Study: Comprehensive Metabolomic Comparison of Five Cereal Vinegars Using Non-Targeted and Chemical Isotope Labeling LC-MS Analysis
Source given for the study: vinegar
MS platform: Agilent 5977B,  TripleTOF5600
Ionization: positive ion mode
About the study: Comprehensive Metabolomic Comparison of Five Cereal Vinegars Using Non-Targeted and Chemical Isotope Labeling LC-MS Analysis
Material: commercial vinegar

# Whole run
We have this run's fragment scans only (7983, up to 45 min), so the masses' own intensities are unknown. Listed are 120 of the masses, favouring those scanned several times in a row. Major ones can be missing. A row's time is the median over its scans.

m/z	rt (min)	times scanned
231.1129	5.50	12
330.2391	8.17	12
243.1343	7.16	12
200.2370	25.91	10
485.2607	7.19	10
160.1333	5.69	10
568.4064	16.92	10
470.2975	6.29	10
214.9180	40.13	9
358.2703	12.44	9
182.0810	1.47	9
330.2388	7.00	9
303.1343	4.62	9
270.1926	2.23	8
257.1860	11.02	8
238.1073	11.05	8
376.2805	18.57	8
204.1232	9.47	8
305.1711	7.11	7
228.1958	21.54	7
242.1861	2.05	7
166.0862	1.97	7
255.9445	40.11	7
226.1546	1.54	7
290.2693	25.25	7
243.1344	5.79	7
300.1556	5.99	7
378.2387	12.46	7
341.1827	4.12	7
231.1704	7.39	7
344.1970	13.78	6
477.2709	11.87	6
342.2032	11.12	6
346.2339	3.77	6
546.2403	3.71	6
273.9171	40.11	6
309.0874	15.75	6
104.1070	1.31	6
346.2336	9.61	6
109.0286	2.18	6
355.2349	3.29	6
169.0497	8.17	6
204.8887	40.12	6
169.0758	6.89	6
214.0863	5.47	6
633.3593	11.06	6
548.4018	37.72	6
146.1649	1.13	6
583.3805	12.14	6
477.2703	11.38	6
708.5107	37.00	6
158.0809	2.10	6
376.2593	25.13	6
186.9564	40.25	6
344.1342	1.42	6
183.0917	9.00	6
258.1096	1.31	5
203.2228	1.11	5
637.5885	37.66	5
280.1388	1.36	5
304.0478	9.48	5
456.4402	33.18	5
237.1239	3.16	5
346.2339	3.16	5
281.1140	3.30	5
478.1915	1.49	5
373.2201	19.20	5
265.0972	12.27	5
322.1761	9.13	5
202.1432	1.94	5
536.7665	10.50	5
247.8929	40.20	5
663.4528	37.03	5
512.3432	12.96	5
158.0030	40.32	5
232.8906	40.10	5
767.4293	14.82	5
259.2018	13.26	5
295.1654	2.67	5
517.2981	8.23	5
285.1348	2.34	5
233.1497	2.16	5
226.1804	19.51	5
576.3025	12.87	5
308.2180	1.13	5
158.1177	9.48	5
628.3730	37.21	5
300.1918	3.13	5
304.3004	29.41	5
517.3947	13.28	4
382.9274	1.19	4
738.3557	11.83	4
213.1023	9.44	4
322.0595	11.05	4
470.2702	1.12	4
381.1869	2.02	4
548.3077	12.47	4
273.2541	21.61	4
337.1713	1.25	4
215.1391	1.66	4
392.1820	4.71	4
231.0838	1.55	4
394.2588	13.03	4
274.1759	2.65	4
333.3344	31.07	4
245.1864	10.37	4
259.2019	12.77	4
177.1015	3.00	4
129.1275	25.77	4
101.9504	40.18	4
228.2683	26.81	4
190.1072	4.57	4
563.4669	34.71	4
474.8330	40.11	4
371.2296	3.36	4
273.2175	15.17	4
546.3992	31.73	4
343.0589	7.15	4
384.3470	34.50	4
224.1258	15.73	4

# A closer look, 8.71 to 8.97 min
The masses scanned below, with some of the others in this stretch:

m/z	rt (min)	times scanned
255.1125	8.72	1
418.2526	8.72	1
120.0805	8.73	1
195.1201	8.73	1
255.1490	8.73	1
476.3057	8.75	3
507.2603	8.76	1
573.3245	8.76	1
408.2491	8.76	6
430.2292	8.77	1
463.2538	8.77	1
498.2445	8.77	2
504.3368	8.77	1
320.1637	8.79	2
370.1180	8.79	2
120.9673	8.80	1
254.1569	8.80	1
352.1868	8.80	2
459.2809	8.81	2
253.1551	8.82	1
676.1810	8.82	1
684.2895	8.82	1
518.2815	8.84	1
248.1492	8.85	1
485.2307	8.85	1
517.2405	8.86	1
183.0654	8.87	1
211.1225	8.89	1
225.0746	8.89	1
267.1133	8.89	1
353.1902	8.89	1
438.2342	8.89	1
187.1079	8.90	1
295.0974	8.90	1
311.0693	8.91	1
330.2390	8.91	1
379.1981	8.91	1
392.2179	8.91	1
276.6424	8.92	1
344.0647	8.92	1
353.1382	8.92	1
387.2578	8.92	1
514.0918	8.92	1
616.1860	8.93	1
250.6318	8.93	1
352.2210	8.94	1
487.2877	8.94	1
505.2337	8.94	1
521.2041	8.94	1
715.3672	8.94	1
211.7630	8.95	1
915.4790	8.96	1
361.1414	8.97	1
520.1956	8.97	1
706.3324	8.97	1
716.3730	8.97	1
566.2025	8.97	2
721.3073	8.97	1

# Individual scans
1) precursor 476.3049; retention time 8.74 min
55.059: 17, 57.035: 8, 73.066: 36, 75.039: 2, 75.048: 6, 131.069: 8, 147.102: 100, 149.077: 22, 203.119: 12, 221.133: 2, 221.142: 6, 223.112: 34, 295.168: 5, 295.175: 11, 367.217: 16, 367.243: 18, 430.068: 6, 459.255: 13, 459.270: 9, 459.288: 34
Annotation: Likely formula C20H42O11 ([M+NH4]+, ion C20H46NO11+). (p = 0.90). Likely class: Glycerolipids. This scan alone may not settle the call.
Peaks: m/z 223.112 C16H15O+; m/z 147.102 C7H15O3+; m/z 131.069 C6H11O3+; m/z 73.066 C4H9O+; m/z 57.035 C3H5O+

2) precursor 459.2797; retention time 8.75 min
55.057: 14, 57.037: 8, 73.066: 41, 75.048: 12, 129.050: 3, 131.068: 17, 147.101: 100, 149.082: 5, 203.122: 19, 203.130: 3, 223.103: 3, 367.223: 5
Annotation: Appears at about the same time as scan 1, and together they fit one molecule, C20H42O11, as [M+NH4]+ there and [M+H]+ here. The ion is then C20H43O11+.

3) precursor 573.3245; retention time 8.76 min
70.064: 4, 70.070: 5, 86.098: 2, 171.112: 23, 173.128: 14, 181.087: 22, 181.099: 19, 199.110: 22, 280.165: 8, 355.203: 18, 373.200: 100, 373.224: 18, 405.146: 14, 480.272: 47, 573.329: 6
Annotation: Tentative composition C25H45N6O9+. This scan alone may not settle the call. (p = 0.66).
Peaks: m/z 573.329 C25H45N6O9+ precursor; m/z 480.272 C24H38N3O7+; m/z 373.224 C19H33O7+; m/z 199.110 C12H13N3+•; m/z 181.087 C10H13O3+; m/z 173.128 C8H17N2O2+

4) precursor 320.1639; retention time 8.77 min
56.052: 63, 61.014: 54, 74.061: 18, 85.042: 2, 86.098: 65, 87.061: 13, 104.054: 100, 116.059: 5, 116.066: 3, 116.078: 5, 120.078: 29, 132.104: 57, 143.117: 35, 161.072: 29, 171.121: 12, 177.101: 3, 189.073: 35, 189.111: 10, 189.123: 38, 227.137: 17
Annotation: Likely formula C13H25N3O4S ([M+H]+, ion C13H26N3O4S+).

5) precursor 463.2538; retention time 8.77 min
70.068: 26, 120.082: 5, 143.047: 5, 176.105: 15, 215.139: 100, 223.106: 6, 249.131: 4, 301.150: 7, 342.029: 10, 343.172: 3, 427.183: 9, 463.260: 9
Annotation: Tentative composition C23H35N4O6+. (p = 0.53).
Possible structures for C23H34N4O6 [M+H]+ (probability): CC(C)C(NC(=O)C1CCCN1C(=O)C(NC(=O)C(N)Cc1ccccc1)C(C)O)C(=O)O (in silico) (0.10); other (0.90)
Peaks: m/z 463.260 C23H35N4O6+ precursor; m/z 301.150 C12H21N4O5+; m/z 215.139 C10H19N2O3+; m/z 120.082 C8H10N+

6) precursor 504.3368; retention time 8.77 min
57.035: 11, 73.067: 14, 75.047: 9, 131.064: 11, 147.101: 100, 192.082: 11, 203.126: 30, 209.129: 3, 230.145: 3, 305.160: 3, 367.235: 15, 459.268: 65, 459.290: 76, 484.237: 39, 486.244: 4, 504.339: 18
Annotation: Tentative composition C22H50NO11+. This scan alone may not settle the call.

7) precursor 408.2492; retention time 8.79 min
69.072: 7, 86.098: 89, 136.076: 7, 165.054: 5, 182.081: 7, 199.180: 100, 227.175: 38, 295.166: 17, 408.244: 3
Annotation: Tentatively Ile-Ile-Tyr, CCC(C)C(N)C(=O)NC(C(=O)NC(Cc1ccc(O)cc1)C(=O)O)C(C)CC or a related isomer (C21H33N3O5, [M+H]+). (p = 0.53).
Possible structures for C21H33N3O5 [M+H]+ (probability): Ile-Ile-Tyr, CCC(C)C(N)C(=O)NC(C(=O)NC(Cc1ccc(O)cc1)C(=O)O)C(C)CC (0.11); Ile-Leu-Tyr, CCC(C)C(N)C(=O)NC(CC(C)C)C(=O)NC(Cc1ccc(O)cc1)C(=O)O (0.08); Leu-Leu-Tyr, CC(C)CC(N)C(=O)NC(CC(C)C)C(=O)NC(Cc1ccc(O)cc1)C(=O)O (0.06); Leu-Ile-Tyr, CCC(C)C(NC(=O)C(N)CC(C)C)C(=O)NC(Cc1ccc(O)cc1)C(=O)O (0.06); other (0.69)
Peaks: m/z 295.166 C15H23N2O4+; m/z 227.175 C12H23N2O2+; m/z 199.180 C11H23N2O+; m/z 182.081 C9H12NO3+; m/z 165.054 C9H9O3+; m/z 136.076 C8H10NO+; m/z 86.098 C5H12N+

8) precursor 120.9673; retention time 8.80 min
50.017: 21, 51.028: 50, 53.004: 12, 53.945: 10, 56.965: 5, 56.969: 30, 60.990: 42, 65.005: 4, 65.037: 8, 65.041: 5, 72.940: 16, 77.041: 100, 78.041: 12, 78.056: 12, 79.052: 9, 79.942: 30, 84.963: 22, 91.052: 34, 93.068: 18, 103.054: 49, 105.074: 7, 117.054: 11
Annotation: No confident match or formula.

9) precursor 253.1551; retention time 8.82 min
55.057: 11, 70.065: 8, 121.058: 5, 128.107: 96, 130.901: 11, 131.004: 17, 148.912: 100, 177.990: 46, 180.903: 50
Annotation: Tentative composition C13H21N2O3+. This scan alone may not settle the call. Some main peaks are unassigned, so the spectrum may be mixed.

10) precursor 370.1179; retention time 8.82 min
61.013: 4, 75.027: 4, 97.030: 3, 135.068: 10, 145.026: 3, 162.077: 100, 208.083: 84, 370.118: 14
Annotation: Unknown.

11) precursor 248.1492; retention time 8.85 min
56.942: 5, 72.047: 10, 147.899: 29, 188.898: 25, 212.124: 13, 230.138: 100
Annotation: Tentatively O=CC(NC1CCCC1)C(O)C(O)C(O)CO or a related isomer (C11H21NO5, [M+H]+). (p = 0.63).
Possible structures for C11H21NO5 [M+H]+ (probability): O=CC(NC1CCCC1)C(O)C(O)C(O)CO (0.36); other (0.64)
Peaks: m/z 230.138 C11H20NO4+

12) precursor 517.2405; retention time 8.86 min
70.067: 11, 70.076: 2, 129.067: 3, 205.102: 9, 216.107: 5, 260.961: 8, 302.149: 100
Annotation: Tentative composition C24H33N6O7+. (p = 0.54).
Peaks: m/z 302.149 C16H20N3O3+; m/z 205.102 C16H13+

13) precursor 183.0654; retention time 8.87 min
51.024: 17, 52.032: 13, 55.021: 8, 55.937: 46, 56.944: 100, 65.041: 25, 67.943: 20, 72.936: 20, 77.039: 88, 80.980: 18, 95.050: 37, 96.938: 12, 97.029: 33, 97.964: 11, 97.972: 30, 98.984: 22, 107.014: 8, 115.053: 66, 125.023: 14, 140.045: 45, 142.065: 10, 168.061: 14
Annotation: Likely formula C9H10O4 ([M+H]+, ion C9H11O4+).

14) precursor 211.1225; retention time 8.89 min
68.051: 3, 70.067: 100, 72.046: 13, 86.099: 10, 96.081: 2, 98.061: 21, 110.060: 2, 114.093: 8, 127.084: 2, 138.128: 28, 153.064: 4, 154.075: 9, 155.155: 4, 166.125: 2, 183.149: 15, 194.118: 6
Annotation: Tentative composition C14H15N2+. The call may need more than this one scan. Some main peaks are unassigned, so the spectrum may be mixed.

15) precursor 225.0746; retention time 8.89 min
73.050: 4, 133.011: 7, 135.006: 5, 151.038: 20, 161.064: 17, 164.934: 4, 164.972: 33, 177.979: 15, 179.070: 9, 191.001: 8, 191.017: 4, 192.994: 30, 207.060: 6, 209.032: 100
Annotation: Composition C11H13O5+; not identified further. This scan alone may not settle the call. Some main peaks are unassigned, so the spectrum may be mixed.

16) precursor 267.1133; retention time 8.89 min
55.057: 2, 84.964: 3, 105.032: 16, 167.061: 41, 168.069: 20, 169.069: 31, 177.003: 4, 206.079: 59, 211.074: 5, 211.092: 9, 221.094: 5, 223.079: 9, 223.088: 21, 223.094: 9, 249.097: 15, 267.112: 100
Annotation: Tentative composition C16H15N2O2+. This scan alone may not settle the call.

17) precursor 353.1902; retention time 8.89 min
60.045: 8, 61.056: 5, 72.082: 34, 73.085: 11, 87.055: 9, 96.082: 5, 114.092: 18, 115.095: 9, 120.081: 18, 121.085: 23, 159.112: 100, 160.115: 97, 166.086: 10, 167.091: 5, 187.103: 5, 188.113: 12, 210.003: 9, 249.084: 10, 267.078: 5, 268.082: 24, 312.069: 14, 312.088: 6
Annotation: Composition C17H26N3O5+; not identified further. The selected precursor is its M+1 isotope peak.

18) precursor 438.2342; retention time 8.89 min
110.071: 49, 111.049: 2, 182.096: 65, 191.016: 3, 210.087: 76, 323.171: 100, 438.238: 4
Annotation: Likely formula C20H31N5O6 ([M+H]+, ion C20H32N5O6+). (p = 0.96). Likely class: Polypeptides.
Possible structures for C20H31N5O6 [M+H]+ (probability): CC(C)CC(NC(=O)C(Cc1cnc[nH]1)NC(=O)C(C)O)C(=O)N1CCCC1C(=O)O (in silico) (0.05); CCC(C)C(NC(=O)C(Cc1cnc[nH]1)NC(=O)C(C)O)C(=O)N1CCCC1C(=O)O (in silico) (0.05); other (0.90)
Peaks: m/z 438.238 C20H32N5O6+ precursor; m/z 323.171 C15H23N4O4+; m/z 210.087 C9H12N3O3+; m/z 182.096 C13H12N+; m/z 110.071 C5H8N3+

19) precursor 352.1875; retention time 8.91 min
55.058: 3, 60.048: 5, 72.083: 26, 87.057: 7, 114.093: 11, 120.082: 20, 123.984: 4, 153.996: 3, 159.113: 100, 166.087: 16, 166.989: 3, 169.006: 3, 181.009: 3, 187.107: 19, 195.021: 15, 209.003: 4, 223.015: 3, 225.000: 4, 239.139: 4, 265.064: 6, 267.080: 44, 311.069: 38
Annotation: Likely formula C17H25N3O5 ([M+H]+, ion C17H26N3O5+). (p = 0.99). Likely class: Polypeptides.
Possible structures for C17H25N3O5 [M+H]+ (probability): Ser-Val-Phe, CC(C)C(NC(=O)C(N)CO)C(=O)NC(Cc1ccccc1)C(=O)O (0.46); other (0.54)
Peaks: m/z 239.139 C12H19N2O3+; m/z 187.107 C8H15N2O3+; m/z 166.087 C9H12NO2+; m/z 159.113 C7H15N2O2+; m/z 120.082 C8H10N+; m/z 114.093 C6H12NO+

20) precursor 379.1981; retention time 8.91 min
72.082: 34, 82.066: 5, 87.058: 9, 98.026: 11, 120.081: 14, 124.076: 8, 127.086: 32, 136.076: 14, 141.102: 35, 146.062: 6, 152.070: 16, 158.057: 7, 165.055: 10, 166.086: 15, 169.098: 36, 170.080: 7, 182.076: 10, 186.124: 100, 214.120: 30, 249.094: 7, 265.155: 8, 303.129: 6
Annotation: Tentatively Asn-Val-Phe, CC(C)C(NC(=O)C(N)CC(N)=O)C(=O)NC(Cc1ccccc1)C(=O)O or a related isomer (C18H26N4O5, [M+H]+). (p = 0.64).
Peaks: m/z 265.155 C14H21N2O3+; m/z 214.120 C9H16N3O3+; m/z 186.124 C8H16N3O2+; m/z 169.098 C8H13N2O2+; m/z 166.086 C9H12NO2+; m/z 165.055 C9H9O3+; m/z 158.057 C5H8N3O3+; m/z 152.070 C6H8N4O+•; m/z 141.102 C7H13N2O+; m/z 136.076 C8H10NO+; m/z 127.086 C6H11N2O+; m/z 124.076 C7H10NO+; m/z 120.081 C8H10N+; m/z 82.066 C5H8N+

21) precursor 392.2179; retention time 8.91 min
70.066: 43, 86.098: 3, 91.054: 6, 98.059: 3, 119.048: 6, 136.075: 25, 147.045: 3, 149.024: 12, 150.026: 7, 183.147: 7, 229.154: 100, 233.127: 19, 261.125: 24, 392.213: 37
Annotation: Tentatively Tyr-Pro-Ile, CCC(C)C(NC(=O)C1CCCN1C(=O)C(N)Cc1ccc(O)cc1)C(=O)O or a related isomer (C20H29N3O5, [M+H]+). (p = 0.53).
Possible structures for C20H29N3O5 [M+H]+ (probability): Tyr-Pro-Ile, CCC(C)C(NC(=O)C1CCCN1C(=O)C(N)Cc1ccc(O)cc1)C(=O)O (0.18); Tyr-Pro-Leu, CC(C)CC(NC(=O)C1CCCN1C(=O)C(N)Cc1ccc(O)cc1)C(=O)O (0.18); other (0.64)
Peaks: m/z 261.125 C14H17N2O3+; m/z 229.154 C11H21N2O3+; m/z 149.024 C8H5O3+; m/z 136.075 C8H10NO+; m/z 91.054 C7H7+

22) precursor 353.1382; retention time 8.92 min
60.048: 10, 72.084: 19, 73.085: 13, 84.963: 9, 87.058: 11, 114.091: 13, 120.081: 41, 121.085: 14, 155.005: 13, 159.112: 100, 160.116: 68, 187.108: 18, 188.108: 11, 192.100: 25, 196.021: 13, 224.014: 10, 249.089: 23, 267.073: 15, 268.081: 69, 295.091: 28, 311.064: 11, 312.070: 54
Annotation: By mass alone: 120.081 C8H10N+.

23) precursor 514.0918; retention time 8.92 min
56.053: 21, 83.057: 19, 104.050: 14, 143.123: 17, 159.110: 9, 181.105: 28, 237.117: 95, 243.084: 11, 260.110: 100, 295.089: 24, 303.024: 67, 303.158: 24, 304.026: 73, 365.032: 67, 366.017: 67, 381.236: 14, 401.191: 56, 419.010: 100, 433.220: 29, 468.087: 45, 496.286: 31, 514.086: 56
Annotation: Precursor loses CH2O2 to 468.087. By mass alone: 104.050 C7H6N+.

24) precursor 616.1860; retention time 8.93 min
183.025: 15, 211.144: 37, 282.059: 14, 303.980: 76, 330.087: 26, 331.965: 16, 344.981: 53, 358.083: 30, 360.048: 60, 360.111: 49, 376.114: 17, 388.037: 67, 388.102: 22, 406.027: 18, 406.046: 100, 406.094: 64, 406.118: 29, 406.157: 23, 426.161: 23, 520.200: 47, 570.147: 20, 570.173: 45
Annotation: Tentative composition C26H34NO16+. (p = 0.52).
Peaks: m/z 570.147 C24H28NO15+; m/z 426.161 C16H28NO12+; m/z 406.118 C12H24NO14+; m/z 406.046 C10H16NO16+; m/z 406.027 C13H12NO14+; m/z 388.102 C19H18NO8+; m/z 388.037 C10H14NO15+; m/z 376.114 C19H20O8+•; m/z 360.048 C17H12O9+•; m/z 344.981 C7H7NO15+•; m/z 330.087 C21H14O4+•

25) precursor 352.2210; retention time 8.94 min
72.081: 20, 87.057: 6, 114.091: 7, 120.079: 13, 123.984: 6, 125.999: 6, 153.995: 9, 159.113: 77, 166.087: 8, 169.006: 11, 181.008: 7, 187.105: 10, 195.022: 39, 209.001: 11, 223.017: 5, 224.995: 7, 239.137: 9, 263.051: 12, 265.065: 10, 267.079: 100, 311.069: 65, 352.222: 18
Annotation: Composition C16H31N3NaO4+; not identified further. Another ion of the same compound would help confirm this. Some main peaks are unassigned, so the spectrum may be mixed.

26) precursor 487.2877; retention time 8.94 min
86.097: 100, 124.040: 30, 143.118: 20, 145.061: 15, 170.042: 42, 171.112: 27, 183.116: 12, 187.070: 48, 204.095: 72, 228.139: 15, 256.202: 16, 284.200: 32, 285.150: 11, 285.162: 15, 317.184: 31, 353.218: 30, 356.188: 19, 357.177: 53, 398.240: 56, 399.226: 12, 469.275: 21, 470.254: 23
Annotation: Tentative composition C21H39N6O7+. (p = 0.58).
Possible structures for C21H38N6O7 [M+H]+ (probability): CCC(C)C(NC(=O)CNC(=O)C(NC(=O)C(C)N)C(C)C)C(=O)NCC(=O)NC(C)C(=O)O (0.20); other (0.80)
Peaks: m/z 469.275 C21H37N6O6+; m/z 399.226 C18H31N4O6+; m/z 398.240 C18H32N5O5+; m/z 357.177 C15H25N4O6+; m/z 353.218 C17H29N4O4+; m/z 256.202 C13H26N3O2+; m/z 228.139 C15H18NO+; m/z 204.095 C16H12+•; m/z 187.070 C5H9N5O3+•; m/z 183.116 C14H15+; m/z 145.061 C5H9N2O3+; m/z 143.118 C7H15N2O+; m/z 124.040 C6H6NO2+; m/z 86.097 C5H12N+

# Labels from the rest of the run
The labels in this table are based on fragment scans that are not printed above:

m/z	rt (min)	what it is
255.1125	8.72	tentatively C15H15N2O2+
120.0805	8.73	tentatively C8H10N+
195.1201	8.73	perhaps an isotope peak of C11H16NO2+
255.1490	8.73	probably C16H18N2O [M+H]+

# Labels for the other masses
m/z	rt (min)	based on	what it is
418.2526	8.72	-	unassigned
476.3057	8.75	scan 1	probably C20H42O11 [M+NH4]+
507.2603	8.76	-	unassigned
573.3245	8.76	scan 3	tentatively C25H45N6O9+
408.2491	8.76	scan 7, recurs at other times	tentatively Ile-Ile-Tyr or an isomer, C21H33N3O5 [M+H]+ (perhaps background, or a peak's tail)
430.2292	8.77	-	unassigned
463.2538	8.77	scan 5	tentatively C23H35N4O6+
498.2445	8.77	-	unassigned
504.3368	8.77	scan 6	tentatively C22H50NO11+
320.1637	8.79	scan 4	probably C13H25N3O4S [M+H]+
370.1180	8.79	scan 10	unassigned
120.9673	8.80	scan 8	unassigned
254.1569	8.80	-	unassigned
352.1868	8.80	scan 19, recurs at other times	probably C17H25N3O5 [M+H]+ (perhaps background, or a peak's tail)
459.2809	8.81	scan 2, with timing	probably [M+H]+ of the molecule that gives 476.3057 (C20H42O11)
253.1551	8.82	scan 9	tentatively C13H21N2O3+ (the spectrum may be mixed)
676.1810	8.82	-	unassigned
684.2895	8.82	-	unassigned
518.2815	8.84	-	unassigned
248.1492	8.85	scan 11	tentatively O=CC(NC1CCCC1)C(O)C(O)C(O)CO or an isomer, C11H21NO5 [M+H]+
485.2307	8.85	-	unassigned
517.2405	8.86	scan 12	tentatively C24H33N6O7+
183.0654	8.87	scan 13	probably C9H10O4 [M+H]+
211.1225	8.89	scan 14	tentatively C14H15N2+ (the spectrum may be mixed)
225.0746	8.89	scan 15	probably C11H13O5+ (the spectrum may be mixed)
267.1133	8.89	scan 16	tentatively C16H15N2O2+
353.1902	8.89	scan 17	perhaps an isotope peak of C17H26N3O5+
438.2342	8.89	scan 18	probably C20H31N5O6 [M+H]+
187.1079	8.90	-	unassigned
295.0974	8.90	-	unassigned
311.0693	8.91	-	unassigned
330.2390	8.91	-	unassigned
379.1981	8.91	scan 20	tentatively Asn-Val-Phe or an isomer, C18H26N4O5 [M+H]+
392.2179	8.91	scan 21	tentatively Tyr-Pro-Ile or an isomer, C20H29N3O5 [M+H]+
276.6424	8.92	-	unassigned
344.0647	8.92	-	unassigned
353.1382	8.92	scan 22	unassigned
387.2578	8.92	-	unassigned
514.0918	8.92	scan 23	unassigned
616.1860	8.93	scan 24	tentatively C26H34NO16+
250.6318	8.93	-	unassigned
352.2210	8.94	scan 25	probably C16H31N3NaO4+ (the spectrum may be mixed)
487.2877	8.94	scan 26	tentatively C21H39N6O7+
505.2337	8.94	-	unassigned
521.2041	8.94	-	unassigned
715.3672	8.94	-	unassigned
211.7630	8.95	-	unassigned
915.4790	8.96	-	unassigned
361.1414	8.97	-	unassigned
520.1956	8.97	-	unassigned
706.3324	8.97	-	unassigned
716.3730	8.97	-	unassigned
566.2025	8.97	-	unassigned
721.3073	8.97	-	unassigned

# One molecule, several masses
- At 8.75 min, 2 masses probably come from one molecule, C20H42O11: 476.3057 [M+NH4]+ and 459.2809 [M+H]+.